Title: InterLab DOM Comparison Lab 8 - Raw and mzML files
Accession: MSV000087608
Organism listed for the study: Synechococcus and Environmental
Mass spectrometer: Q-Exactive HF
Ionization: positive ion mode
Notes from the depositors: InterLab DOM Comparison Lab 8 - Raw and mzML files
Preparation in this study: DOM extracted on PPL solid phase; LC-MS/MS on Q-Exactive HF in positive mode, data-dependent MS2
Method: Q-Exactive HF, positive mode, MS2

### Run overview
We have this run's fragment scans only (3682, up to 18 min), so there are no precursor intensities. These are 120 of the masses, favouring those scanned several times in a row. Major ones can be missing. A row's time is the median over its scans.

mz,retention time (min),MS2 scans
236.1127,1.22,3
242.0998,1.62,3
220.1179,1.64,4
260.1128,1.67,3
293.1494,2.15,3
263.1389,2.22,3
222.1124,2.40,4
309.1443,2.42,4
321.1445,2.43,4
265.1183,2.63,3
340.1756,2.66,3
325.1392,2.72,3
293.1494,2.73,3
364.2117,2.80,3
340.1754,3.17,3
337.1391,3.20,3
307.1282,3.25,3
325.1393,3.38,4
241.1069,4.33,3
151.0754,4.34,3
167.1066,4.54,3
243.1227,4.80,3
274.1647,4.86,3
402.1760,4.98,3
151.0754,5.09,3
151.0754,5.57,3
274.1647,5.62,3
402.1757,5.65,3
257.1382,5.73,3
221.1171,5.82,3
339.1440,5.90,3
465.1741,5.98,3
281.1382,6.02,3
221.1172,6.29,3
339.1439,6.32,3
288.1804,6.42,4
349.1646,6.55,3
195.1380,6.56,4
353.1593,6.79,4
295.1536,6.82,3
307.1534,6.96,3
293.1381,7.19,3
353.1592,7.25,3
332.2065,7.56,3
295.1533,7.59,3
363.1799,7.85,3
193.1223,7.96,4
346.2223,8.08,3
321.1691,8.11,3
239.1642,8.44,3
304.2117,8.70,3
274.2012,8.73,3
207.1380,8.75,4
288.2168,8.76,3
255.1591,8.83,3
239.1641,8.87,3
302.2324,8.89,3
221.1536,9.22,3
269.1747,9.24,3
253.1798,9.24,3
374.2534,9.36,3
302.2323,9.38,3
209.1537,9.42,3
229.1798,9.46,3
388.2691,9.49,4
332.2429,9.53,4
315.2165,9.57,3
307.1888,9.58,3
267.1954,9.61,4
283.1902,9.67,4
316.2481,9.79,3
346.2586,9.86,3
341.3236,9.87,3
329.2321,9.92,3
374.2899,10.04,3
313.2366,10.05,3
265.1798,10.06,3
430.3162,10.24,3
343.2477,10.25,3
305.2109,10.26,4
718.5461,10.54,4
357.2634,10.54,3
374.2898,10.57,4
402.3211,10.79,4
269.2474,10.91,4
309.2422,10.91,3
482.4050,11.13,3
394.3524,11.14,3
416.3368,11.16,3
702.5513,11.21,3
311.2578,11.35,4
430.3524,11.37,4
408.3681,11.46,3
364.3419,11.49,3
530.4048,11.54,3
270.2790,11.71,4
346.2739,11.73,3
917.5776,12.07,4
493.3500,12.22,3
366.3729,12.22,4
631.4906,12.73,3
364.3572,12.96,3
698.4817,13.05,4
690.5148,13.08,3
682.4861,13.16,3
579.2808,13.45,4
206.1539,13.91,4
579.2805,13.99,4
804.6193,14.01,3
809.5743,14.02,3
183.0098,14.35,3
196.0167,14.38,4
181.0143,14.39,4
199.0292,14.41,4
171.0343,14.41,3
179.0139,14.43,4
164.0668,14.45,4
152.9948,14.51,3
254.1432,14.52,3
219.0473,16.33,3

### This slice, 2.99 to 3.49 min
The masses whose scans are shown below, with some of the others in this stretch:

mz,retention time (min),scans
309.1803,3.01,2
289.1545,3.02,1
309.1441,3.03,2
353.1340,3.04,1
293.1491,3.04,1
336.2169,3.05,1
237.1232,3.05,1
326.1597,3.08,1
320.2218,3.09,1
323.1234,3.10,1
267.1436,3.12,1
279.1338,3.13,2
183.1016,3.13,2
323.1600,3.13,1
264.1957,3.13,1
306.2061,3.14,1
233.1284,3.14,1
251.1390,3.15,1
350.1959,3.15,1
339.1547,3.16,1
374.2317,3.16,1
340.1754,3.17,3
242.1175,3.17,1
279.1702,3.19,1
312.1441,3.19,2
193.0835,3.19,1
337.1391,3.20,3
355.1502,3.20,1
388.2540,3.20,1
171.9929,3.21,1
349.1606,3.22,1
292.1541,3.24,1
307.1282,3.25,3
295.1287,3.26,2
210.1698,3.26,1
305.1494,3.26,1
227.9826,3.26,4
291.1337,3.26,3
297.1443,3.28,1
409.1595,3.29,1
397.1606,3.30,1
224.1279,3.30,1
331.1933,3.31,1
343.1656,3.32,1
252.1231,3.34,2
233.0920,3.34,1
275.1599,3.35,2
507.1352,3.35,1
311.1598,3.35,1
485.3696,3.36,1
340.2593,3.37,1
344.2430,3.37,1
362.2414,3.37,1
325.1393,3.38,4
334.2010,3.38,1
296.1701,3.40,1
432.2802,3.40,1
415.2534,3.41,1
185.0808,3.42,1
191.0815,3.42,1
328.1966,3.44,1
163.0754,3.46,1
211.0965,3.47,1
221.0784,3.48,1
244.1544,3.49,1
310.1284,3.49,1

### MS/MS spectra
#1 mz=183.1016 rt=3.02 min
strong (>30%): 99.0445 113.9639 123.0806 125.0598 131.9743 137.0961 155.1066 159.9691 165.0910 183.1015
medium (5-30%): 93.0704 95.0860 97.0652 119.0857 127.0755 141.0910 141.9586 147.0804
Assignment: Likely formula C10H14O3 ([M+H]+, ion C10H15O3+).
Peaks: m/z 93.0704 C7H9+ (C3H6O3 lost); m/z 95.0860 C7H11+ (C3H4O3 lost); m/z 97.0652 C6H9O+ (C4H6O2 lost); m/z 99.0445 C5H7O2+ (C5H8O lost); m/z 119.0857 C9H11+ (CH2O2 + H2O lost); m/z 123.0806 C8H11O+ (C2H4O2 lost); m/z 125.0598 C7H9O2+ (C3H6O lost); m/z 127.0755 C7H11O2+ (C3H4O lost); m/z 137.0961 C9H13O+ (CH2O2 lost); m/z 141.0910 C8H13O2+ (C2H2O lost); m/z 147.0804 C10H11O+ (2 H2O lost); m/z 155.1066 C9H15O2+ (CO lost); m/z 165.0910 C10H13O2+ (H2O lost); m/z 183.1015 C10H15O3+ precursor

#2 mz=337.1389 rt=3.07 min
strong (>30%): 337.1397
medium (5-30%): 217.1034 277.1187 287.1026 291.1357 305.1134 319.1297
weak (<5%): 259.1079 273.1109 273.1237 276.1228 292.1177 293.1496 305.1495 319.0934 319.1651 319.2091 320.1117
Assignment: Ion formula probably C16H21N2O6+.
Peaks: m/z 259.1079 C14H15N2O3+ (C2H6O3 lost); m/z 273.1237 C15H17N2O3+ (CH2O2 + H2O lost); m/z 276.1228 C15H18NO4+ (CH3NO2 lost); m/z 277.1187 C14H17N2O4+ (C2H4O2 lost); m/z 287.1026 C15H15N2O4+; m/z 292.1177 C15H18NO5+ (CH3NO lost); m/z 293.1496 C15H21N2O4+ (CO2 lost); m/z 305.1134 C15H17N2O5+ (CH4O lost); m/z 319.1297 C16H19N2O5+ (H2O lost); m/z 337.1397 C16H21N2O6+ precursor

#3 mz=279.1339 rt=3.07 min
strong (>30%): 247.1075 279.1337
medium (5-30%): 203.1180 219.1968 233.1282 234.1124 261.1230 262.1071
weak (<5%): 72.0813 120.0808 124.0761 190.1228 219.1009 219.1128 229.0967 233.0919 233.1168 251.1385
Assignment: Ion formula C14H19N2O4+; adduct and structure open.
Peaks: m/z 72.0813 C4H10N+; m/z 120.0808 C8H10N+ (C6H9NO4 lost); m/z 124.0761 C7H10NO+ (C7H9NO3 lost); m/z 190.1228 C12H16NO+ (C2H3NO3 lost); m/z 203.1180 C12H15N2O+ (C2H4O3 lost); m/z 219.1128 C12H15N2O2+ (C2H4O2 lost); m/z 229.0967 C13H13N2O2+; m/z 233.0919 C12H13N2O3+ (C2H6O lost); m/z 233.1282 C13H17N2O2+ (CH2O2 lost); m/z 234.1124 C13H16NO3+ (CH3NO lost); m/z 247.1075 C13H15N2O3+ (CH4O lost); m/z 261.1230 C14H17N2O3+ (H2O lost); m/z 262.1071 C14H16NO4+ (NH3 lost); m/z 279.1337 C14H19N2O4+ precursor

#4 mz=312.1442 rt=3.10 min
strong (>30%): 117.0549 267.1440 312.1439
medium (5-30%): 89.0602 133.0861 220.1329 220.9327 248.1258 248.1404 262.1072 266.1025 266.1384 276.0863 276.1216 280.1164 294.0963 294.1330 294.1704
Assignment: Likely formula C15H21NO6 ([M+H]+, ion C15H22NO6+).
Peaks: m/z 89.0602 C4H9O2+; m/z 117.0549 C5H9O3+ (C10H13NO3 lost); m/z 133.0861 C6H13O3+ (C9H9NO3 lost); m/z 220.1329 C13H18NO2+ (C2H4O4 lost); m/z 262.1072 C14H16NO4+; m/z 266.1025 C13H16NO5+ (C2H6O lost); m/z 266.1384 C14H20NO4+ (CH2O2 lost); m/z 312.1439 C15H22NO6+ precursor

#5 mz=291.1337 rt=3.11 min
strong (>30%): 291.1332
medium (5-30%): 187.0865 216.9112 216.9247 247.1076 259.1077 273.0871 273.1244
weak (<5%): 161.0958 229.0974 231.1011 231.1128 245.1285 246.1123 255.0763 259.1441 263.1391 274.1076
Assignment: Ion formula C15H19N2O4+; adduct and structure open. May be an in-source fragment.
Peaks: m/z 161.0958 C11H13O+ (C4H6N2O3 lost); m/z 187.0865 C11H11N2O+ (C4H8O3 lost); m/z 229.0974 C13H13N2O2+ (C2H6O2 lost); m/z 231.1011 C14H15O3+ (CH4N2O lost); m/z 231.1128 C13H15N2O2+ (C2H4O2 lost); m/z 245.1285 C14H17N2O2+ (CH2O2 lost); m/z 246.1123 C14H16NO3+ (CH3NO lost); m/z 247.1076 C13H15N2O3+ (C2H4O lost); m/z 259.1077 C14H15N2O3+ (CH4O lost); m/z 263.1391 C14H19N2O3+ (CO lost); m/z 273.1244 C15H17N2O3+ (H2O lost); m/z 274.1076 C15H16NO4+ (NH3 lost); m/z 291.1332 C15H19N2O4+ precursor

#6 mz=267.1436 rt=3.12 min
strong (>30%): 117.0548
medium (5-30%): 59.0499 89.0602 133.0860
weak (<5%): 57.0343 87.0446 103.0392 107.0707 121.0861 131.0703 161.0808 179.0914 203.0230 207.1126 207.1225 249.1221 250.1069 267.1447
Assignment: Ion formula C11H23O7+; adduct and structure open. Likely class: Carboxylic acids and derivatives.
Peaks: m/z 59.0499 C3H7O+; m/z 89.0602 C4H9O2+ (C7H14O5 lost); m/z 117.0548 C5H9O3+ (C6H14O4 lost); m/z 133.0860 C6H13O3+ (C5H10O4 lost); m/z 267.1447 C11H23O7+ precursor

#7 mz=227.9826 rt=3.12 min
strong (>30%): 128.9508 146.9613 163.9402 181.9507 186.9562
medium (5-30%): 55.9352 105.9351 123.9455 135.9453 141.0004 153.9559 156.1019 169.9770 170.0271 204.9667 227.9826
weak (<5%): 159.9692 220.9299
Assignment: Likely inorganic or metal-containing ion.

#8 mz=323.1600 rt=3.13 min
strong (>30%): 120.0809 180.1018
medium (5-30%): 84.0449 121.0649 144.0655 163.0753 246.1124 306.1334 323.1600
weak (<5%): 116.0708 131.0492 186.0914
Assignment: Ion formula C16H23N2O5+; adduct and structure open. Likely class: Carboxylic acids and derivatives.
Peaks: m/z 84.0449 C4H6NO+; m/z 120.0809 C8H10N+; m/z 121.0649 C8H9O+; m/z 144.0655 C6H10NO3+ (C10H13NO2 lost); m/z 163.0753 C10H11O2+ (C6H12N2O3 lost); m/z 180.1018 C10H14NO2+ (C6H9NO3 lost); m/z 246.1124 C14H16NO3+ (C2H7NO2 lost); m/z 306.1334 C16H20NO5+ (NH3 lost); m/z 323.1600 C16H23N2O5+ precursor

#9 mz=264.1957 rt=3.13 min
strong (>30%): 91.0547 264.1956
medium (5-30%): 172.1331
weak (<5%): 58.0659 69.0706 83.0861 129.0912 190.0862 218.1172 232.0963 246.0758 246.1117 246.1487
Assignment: Likely formula C16H26NO2 ([M]+, ion C16H26NO2+).
Structure candidates, most likely first: COC(=O)CCCCC[N+](C)(C)Cc1ccccc1 as [M]+ (in silico), p=0.21; methyl 6-[benzyl(ethyl)amino]hexanoate, CCN(CCCCCC(=O)OC)Cc1ccccc1 as [M+H]+, p=0.09; not listed, p=0.70
Peaks: m/z 58.0659 C3H8N+; m/z 69.0706 C5H9+ (C11H17NO2 lost); m/z 91.0547 C7H7+ (C9H19NO2 lost); m/z 129.0912 C7H13O2+ (C9H13N lost); m/z 172.1331 C9H18NO2+ (C7H8 lost); m/z 264.1956 C16H26NO2+ precursor

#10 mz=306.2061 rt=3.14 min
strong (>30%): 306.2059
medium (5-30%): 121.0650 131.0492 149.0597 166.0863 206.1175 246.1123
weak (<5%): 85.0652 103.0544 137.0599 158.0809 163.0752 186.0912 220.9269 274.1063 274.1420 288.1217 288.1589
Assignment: Likely formula C18H27NO3 ([M+H]+, ion C18H28NO3+).
Structure candidates for C18H27NO3 [M+H]+, most likely first: CC1(C)CC(O)CC(C)(C)N1CCOC(=O)c1ccccc1 (in silico), p=0.13; not listed, p=0.87
Peaks: m/z 85.0652 C5H9O+; m/z 103.0544 C8H7+; m/z 121.0650 C8H9O+ (C10H19NO2 lost); m/z 131.0492 C9H7O+ (C9H21NO2 lost); m/z 137.0599 C8H9O2+ (C10H19NO lost); m/z 149.0597 C9H9O2+ (C9H19NO lost); m/z 158.0809 C7H12NO3+ (C11H16 lost); m/z 163.0752 C10H11O2+ (C8H17NO lost); m/z 166.0863 C9H12NO2+ (C9H16O lost); m/z 206.1175 C12H16NO2+ (C6H12O lost); m/z 306.2059 C18H28NO3+ precursor

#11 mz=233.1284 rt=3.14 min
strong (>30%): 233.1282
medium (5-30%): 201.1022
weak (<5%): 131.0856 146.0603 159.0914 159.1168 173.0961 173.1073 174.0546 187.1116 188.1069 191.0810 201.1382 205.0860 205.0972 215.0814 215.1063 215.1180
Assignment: Ion formula C13H17N2O2+; adduct and structure open.
Peaks: m/z 131.0856 C10H11+ (C3H6N2O2 lost); m/z 146.0603 C9H8NO+ (C4H9NO lost); m/z 159.0914 C10H11N2+ (C3H6O2 lost); m/z 159.1168 C12H15+ (CH2N2O2 lost); m/z 173.0961 C12H13O+ (CH4N2O lost); m/z 173.1073 C11H13N2+ (C2H4O2 lost); m/z 174.0546 C10H8NO2+ (C3H9N lost); m/z 188.1069 C12H14NO+ (CH3NO lost); m/z 191.0810 C10H11N2O2+ (C3H6 lost); m/z 201.1022 C12H13N2O+ (CH4O lost); m/z 205.0972 C11H13N2O2+ (C2H4 lost); m/z 215.1180 C13H15N2O+ (H2O lost); m/z 233.1282 C13H17N2O2+ precursor

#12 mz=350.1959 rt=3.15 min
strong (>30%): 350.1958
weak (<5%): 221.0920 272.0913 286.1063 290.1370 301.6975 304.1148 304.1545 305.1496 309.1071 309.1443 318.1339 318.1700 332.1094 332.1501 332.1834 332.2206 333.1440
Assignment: Precursor loses CH4O to 318.1700, C2H6O to 304.1545. Formula: undetermined. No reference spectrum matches.

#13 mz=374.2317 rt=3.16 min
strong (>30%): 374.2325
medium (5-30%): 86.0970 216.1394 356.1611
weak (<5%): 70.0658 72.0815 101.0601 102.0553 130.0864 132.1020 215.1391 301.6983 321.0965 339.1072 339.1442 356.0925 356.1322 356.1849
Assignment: Fragments with one fitting formula: 132.1020 C6H14NO2+, 130.0864 C6H12NO2+, 102.0553 C4H8NO2+, 101.0601 C5H9O2+, 86.0970 C5H12N+. Often a marker: 86.0970 (leucine or isoleucine immonium); isomers are possible. Candidate ion formulas, none certain: C22H32NO4+, score 0.31. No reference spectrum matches.

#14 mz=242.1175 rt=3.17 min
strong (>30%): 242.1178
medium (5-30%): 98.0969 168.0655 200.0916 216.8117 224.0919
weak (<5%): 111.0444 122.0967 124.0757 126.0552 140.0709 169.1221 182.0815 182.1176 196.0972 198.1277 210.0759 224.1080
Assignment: Precursor loses H2O to 224.1080, CO2 to 198.1277. Fragments with one fitting formula: 140.0709 C7H10NO2+, 124.0757 C7H10NO+, 122.0967 C8H12N+, 111.0444 C6H7O2+, 98.0969 C6H12N+. Formula: undetermined. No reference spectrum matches.

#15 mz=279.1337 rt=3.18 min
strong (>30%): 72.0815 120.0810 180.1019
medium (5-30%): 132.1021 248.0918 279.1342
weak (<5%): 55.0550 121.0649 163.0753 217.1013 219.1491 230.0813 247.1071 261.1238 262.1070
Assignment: Likely formula C14H18N2O4 ([M+H]+, ion C14H19N2O4+). Likely class: Carboxylic acids and derivatives.
Peaks: m/z 72.0815 C4H10N+; m/z 120.0810 C8H10N+ (C6H9NO4 lost); m/z 132.1021 C6H14NO2+ (C8H5NO2 lost); m/z 180.1019 C10H14NO2+ (C4H5NO2 lost); m/z 248.0918 C13H14NO4+ (CH5N lost); m/z 279.1342 C14H19N2O4+ precursor

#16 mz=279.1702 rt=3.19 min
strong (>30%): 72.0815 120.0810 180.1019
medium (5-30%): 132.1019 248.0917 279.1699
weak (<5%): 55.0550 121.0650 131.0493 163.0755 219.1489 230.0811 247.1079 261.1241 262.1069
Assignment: Tentatively COC(=O)C(Cc1ccccc1)NC(=O)C(N)C(C)C or a related isomer (C15H22N2O3, [M+H]+). Likely class: Carboxylic acids and derivatives.
Peaks: m/z 55.0550 C4H7+; m/z 72.0815 C4H10N+; m/z 120.0810 C8H10N+ (C7H13NO3 lost); m/z 132.1019 C6H14NO2+ (C9H9NO lost); m/z 180.1019 C10H14NO2+ (C5H9NO lost); m/z 219.1489 C13H19N2O+ (C2H4O2 lost); m/z 279.1699 C15H23N2O3+ precursor

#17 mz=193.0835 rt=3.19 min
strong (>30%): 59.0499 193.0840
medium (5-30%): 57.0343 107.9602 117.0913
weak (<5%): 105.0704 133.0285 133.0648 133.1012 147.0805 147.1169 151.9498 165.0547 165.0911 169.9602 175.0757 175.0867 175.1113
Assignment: Ion formula probably C9H14NaO3+. This spectrum alone may not be enough to confirm it.
Peaks: m/z 57.0343 C3H5O+ (C6H9NaO2 lost); m/z 59.0499 C3H7O+ (C6H7NaO2 lost); m/z 117.0913 C6H13O2+ (C3HNaO lost); m/z 193.0840 C9H14NaO3+ precursor

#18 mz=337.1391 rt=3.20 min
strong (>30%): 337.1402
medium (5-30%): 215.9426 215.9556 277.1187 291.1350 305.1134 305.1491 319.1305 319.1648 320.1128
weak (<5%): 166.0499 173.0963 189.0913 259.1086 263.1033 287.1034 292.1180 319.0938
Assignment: Ion formula probably C16H21N2O6+.
Peaks: m/z 166.0499 C8H8NO3+ (C8H13NO3 lost); m/z 173.0963 C12H13O+ (C4H8N2O5 lost); m/z 189.0913 C12H13O2+ (C4H8N2O4 lost); m/z 259.1086 C14H15N2O3+ (C2H6O3 lost); m/z 263.1033 C13H15N2O4+ (C3H6O2 lost); m/z 277.1187 C14H17N2O4+ (C2H4O2 lost); m/z 287.1034 C15H15N2O4+; m/z 291.1350 C15H19N2O4+ (CH2O2 lost); m/z 292.1180 C15H18NO5+ (CH3NO lost); m/z 305.1134 C15H17N2O5+ (CH4O lost); m/z 319.1305 C16H19N2O5+ (H2O lost); m/z 320.1128 C16H18NO6+ (NH3 lost); m/z 337.1402 C16H21N2O6+ precursor

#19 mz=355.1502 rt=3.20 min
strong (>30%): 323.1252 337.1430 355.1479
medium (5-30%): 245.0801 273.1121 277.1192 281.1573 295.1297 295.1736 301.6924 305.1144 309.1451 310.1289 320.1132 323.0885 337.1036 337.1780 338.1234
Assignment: Precursor loses NH3 to 338.1234, CH4O to 323.1252, H2O + NH3 to 320.1132, CH2O2 to 309.1451. Formula: undetermined. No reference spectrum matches.

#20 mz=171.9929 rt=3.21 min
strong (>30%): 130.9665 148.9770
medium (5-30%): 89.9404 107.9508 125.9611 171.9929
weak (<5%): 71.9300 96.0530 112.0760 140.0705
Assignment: Likely inorganic or metal-containing ion.

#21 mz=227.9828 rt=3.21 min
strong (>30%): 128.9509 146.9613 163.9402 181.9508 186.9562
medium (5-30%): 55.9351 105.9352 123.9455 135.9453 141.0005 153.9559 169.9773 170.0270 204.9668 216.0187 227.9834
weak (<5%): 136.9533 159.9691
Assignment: Likely inorganic or metal-containing ion.

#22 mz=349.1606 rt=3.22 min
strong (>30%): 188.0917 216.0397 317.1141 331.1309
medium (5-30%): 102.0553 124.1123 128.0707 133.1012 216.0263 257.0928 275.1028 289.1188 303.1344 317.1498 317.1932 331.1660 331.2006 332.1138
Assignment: Tentatively O=C(O)CCN(CCC(=O)O)CCN(CCC(=O)O)CCC(=O)O or a related isomer (C14H24N2O8, [M+H]+).

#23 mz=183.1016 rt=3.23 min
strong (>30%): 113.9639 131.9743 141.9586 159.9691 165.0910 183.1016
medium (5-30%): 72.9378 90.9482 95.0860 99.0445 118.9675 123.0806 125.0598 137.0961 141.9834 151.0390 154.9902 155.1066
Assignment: Likely formula C10H14O3 ([M+H]+, ion C10H15O3+). Much of the strong signal is not assigned to this ion.

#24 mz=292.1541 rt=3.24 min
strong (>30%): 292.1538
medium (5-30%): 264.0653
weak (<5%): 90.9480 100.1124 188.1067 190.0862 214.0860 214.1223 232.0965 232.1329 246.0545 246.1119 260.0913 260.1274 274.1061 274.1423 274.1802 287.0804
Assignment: Ion formula probably C16H22NO4+.

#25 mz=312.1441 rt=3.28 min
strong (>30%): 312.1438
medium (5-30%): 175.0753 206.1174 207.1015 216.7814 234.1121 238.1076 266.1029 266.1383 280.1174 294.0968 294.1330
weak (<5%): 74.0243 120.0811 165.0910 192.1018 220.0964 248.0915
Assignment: Likely formula C15H21NO6 ([M+H]+, ion C15H22NO6+).
Structure candidates for C15H21NO6 [M+H]+, most likely first: Domoic acid, CC(=CC=CC(C)C(=O)O)C1CNC(C(=O)O)C1CC(=O)O, p=0.21; not listed, p=0.79
Peaks: m/z 74.0243 C2H4NO2+; m/z 120.0811 C8H10N+ (C7H12O6 lost); m/z 165.0910 C10H13O2+ (C5H9NO4 lost); m/z 175.0753 C11H11O2+ (C4H11NO4 lost); m/z 192.1018 C11H14NO2+ (C4H8O4 lost); m/z 206.1174 C12H16NO2+ (C3H6O4 lost); m/z 207.1015 C12H15O3+ (C3H7NO3 lost); m/z 220.0964 C12H14NO3+ (C3H8O3 lost); m/z 234.1121 C13H16NO3+ (C2H6O3 lost); m/z 238.1076 C12H16NO4+ (C3H6O2 lost); m/z 248.0915 C13H14NO4+; m/z 266.1029 C13H16NO5+ (C2H6O lost); m/z 266.1383 C14H20NO4+ (CH2O2 lost); m/z 312.1438 C15H22NO6+ precursor

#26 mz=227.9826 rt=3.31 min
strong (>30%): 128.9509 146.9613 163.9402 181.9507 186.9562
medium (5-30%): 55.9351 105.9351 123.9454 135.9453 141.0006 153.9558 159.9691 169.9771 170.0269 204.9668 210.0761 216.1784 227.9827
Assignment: Likely inorganic or metal-containing ion.

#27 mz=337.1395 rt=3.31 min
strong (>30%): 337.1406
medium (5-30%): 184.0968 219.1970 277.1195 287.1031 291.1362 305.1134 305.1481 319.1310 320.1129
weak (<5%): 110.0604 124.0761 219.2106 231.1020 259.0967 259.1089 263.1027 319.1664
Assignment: Ion formula C16H21N2O6+; adduct and structure open.
Peaks: m/z 110.0604 C6H8NO+; m/z 124.0761 C7H10NO+; m/z 184.0968 C9H14NO3+ (C7H7NO3 lost); m/z 231.1020 C14H15O3+ (C2H6N2O3 lost); m/z 259.0967 C15H15O4+ (CH6N2O2 lost); m/z 259.1089 C14H15N2O3+ (C2H6O3 lost); m/z 263.1027 C13H15N2O4+ (C3H6O2 lost); m/z 277.1195 C14H17N2O4+ (C2H4O2 lost); m/z 287.1031 C15H15N2O4+; m/z 305.1134 C15H17N2O5+ (CH4O lost); m/z 320.1129 C16H18NO6+ (NH3 lost); m/z 337.1406 C16H21N2O6+ precursor

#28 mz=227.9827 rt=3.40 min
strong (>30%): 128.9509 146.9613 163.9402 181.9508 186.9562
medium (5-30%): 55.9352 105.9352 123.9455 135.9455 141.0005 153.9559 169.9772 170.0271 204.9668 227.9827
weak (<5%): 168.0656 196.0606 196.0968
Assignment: Likely inorganic or metal-containing ion.

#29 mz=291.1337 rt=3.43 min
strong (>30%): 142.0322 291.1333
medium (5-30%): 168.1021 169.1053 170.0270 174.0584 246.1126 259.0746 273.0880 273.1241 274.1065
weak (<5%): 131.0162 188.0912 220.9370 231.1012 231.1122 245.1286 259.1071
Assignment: Ion formula C15H19N2O4+; adduct and structure open. A better scan would help confirm this.

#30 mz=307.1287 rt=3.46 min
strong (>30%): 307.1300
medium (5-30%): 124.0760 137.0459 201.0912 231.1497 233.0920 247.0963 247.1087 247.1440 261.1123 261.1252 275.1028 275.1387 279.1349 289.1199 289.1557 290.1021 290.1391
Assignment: Ion formula C15H19N2O5+; adduct and structure open.
Peaks: m/z 124.0760 C7H10NO+ (C8H9NO4 lost); m/z 201.0912 C13H13O2+ (C2H6N2O3 lost); m/z 233.0920 C12H13N2O3+ (C3H6O2 lost); m/z 247.0963 C14H15O4+ (CH4N2O lost); m/z 247.1087 C13H15N2O3+ (C2H4O2 lost); m/z 275.1028 C14H15N2O4+ (CH4O lost); m/z 279.1349 C14H19N2O4+ (CO lost); m/z 290.1021 C15H16NO5+ (NH3 lost); m/z 307.1300 C15H19N2O5+ precursor

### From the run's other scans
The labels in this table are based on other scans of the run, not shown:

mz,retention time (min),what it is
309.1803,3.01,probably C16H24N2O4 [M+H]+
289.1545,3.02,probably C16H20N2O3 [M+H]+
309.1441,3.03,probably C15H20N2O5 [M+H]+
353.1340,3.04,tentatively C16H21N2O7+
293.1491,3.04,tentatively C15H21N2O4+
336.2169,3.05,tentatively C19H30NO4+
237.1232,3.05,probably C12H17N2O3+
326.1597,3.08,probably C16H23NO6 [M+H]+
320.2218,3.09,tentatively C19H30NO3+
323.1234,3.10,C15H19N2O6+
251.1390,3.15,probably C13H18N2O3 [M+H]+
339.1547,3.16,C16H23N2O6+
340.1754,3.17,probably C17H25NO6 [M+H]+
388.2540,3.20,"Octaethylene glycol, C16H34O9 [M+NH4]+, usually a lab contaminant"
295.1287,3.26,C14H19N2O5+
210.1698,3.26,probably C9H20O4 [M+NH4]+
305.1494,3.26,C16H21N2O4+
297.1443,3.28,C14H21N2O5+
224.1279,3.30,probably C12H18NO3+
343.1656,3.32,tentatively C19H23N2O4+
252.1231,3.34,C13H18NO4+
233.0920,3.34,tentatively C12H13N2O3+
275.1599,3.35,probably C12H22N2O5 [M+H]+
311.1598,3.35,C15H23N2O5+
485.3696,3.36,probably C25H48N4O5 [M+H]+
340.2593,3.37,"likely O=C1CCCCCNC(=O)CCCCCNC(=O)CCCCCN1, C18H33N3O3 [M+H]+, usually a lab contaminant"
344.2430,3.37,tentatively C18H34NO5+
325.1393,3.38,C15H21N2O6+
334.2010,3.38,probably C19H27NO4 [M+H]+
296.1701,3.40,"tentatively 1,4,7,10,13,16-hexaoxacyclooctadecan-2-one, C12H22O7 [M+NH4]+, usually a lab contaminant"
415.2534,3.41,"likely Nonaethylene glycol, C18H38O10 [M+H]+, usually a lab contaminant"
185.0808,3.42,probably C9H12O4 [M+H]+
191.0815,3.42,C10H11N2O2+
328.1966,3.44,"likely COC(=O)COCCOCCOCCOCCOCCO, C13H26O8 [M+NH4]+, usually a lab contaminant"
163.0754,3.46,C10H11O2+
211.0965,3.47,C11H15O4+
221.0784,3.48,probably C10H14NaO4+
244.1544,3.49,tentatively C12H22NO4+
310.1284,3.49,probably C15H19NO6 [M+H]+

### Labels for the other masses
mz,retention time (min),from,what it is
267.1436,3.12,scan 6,C11H23O7+
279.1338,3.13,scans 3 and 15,probably C14H18N2O4 [M+H]+
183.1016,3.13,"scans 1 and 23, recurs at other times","probably C10H14O3 [M+H]+ (perhaps background, or a peak's tail)"
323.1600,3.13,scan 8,C16H23N2O5+
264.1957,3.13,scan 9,probably C16H26NO2 [M]+
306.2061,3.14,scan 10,probably C18H27NO3 [M+H]+
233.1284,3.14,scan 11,C13H17N2O2+
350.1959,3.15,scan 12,no label
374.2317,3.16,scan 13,no label
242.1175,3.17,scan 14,no label
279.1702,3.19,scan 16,"tentatively COC(=O)C(Cc1ccccc1)NC(=O)C(N)C(C)C or an isomer, C15H22N2O3 [M+H]+"
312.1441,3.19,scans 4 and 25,probably C15H21NO6 [M+H]+
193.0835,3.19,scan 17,tentatively C9H14NaO3+
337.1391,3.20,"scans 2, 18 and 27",tentatively C16H21N2O6+
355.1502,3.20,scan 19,no label
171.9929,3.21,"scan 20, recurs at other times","probably an inorganic or metal-containing ion (perhaps background, or a peak's tail)"
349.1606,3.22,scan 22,"tentatively O=C(O)CCN(CCC(=O)O)CCN(CCC(=O)O)CCC(=O)O or an isomer, C14H24N2O8 [M+H]+, usually a lab contaminant"
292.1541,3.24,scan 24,tentatively C16H22NO4+
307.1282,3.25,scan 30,C15H19N2O5+
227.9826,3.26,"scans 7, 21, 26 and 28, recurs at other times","probably an inorganic or metal-containing ion (perhaps background, or a peak's tail)"
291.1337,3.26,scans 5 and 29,C15H19N2O4+
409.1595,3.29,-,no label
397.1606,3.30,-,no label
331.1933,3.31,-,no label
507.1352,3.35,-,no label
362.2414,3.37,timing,"probably [M+Na]+ of the molecule that gives 340.2593 (likely O=C1CCCCCNC(=O)CCCCCNC(=O)CCCCCN1), usually a lab contaminant"
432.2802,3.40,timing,"probably [M+NH4]+ of the molecule that gives 415.2534 (likely Nonaethylene glycol), usually a lab contaminant"

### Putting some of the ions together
- At 3.37 min, 2 masses probably come from one molecule, likely O=C1CCCCCNC(=O)CCCCCNC(=O)CCCCCN1 (C18H33N3O3), usually a lab contaminant: 340.2593 [M+H]+ and 362.2414 [M+Na]+.
- At 3.41 min, 2 masses probably come from one molecule, likely Nonaethylene glycol (C18H38O10), usually a lab contaminant: 415.2534 [M+H]+ and 432.2802 [M+NH4]+.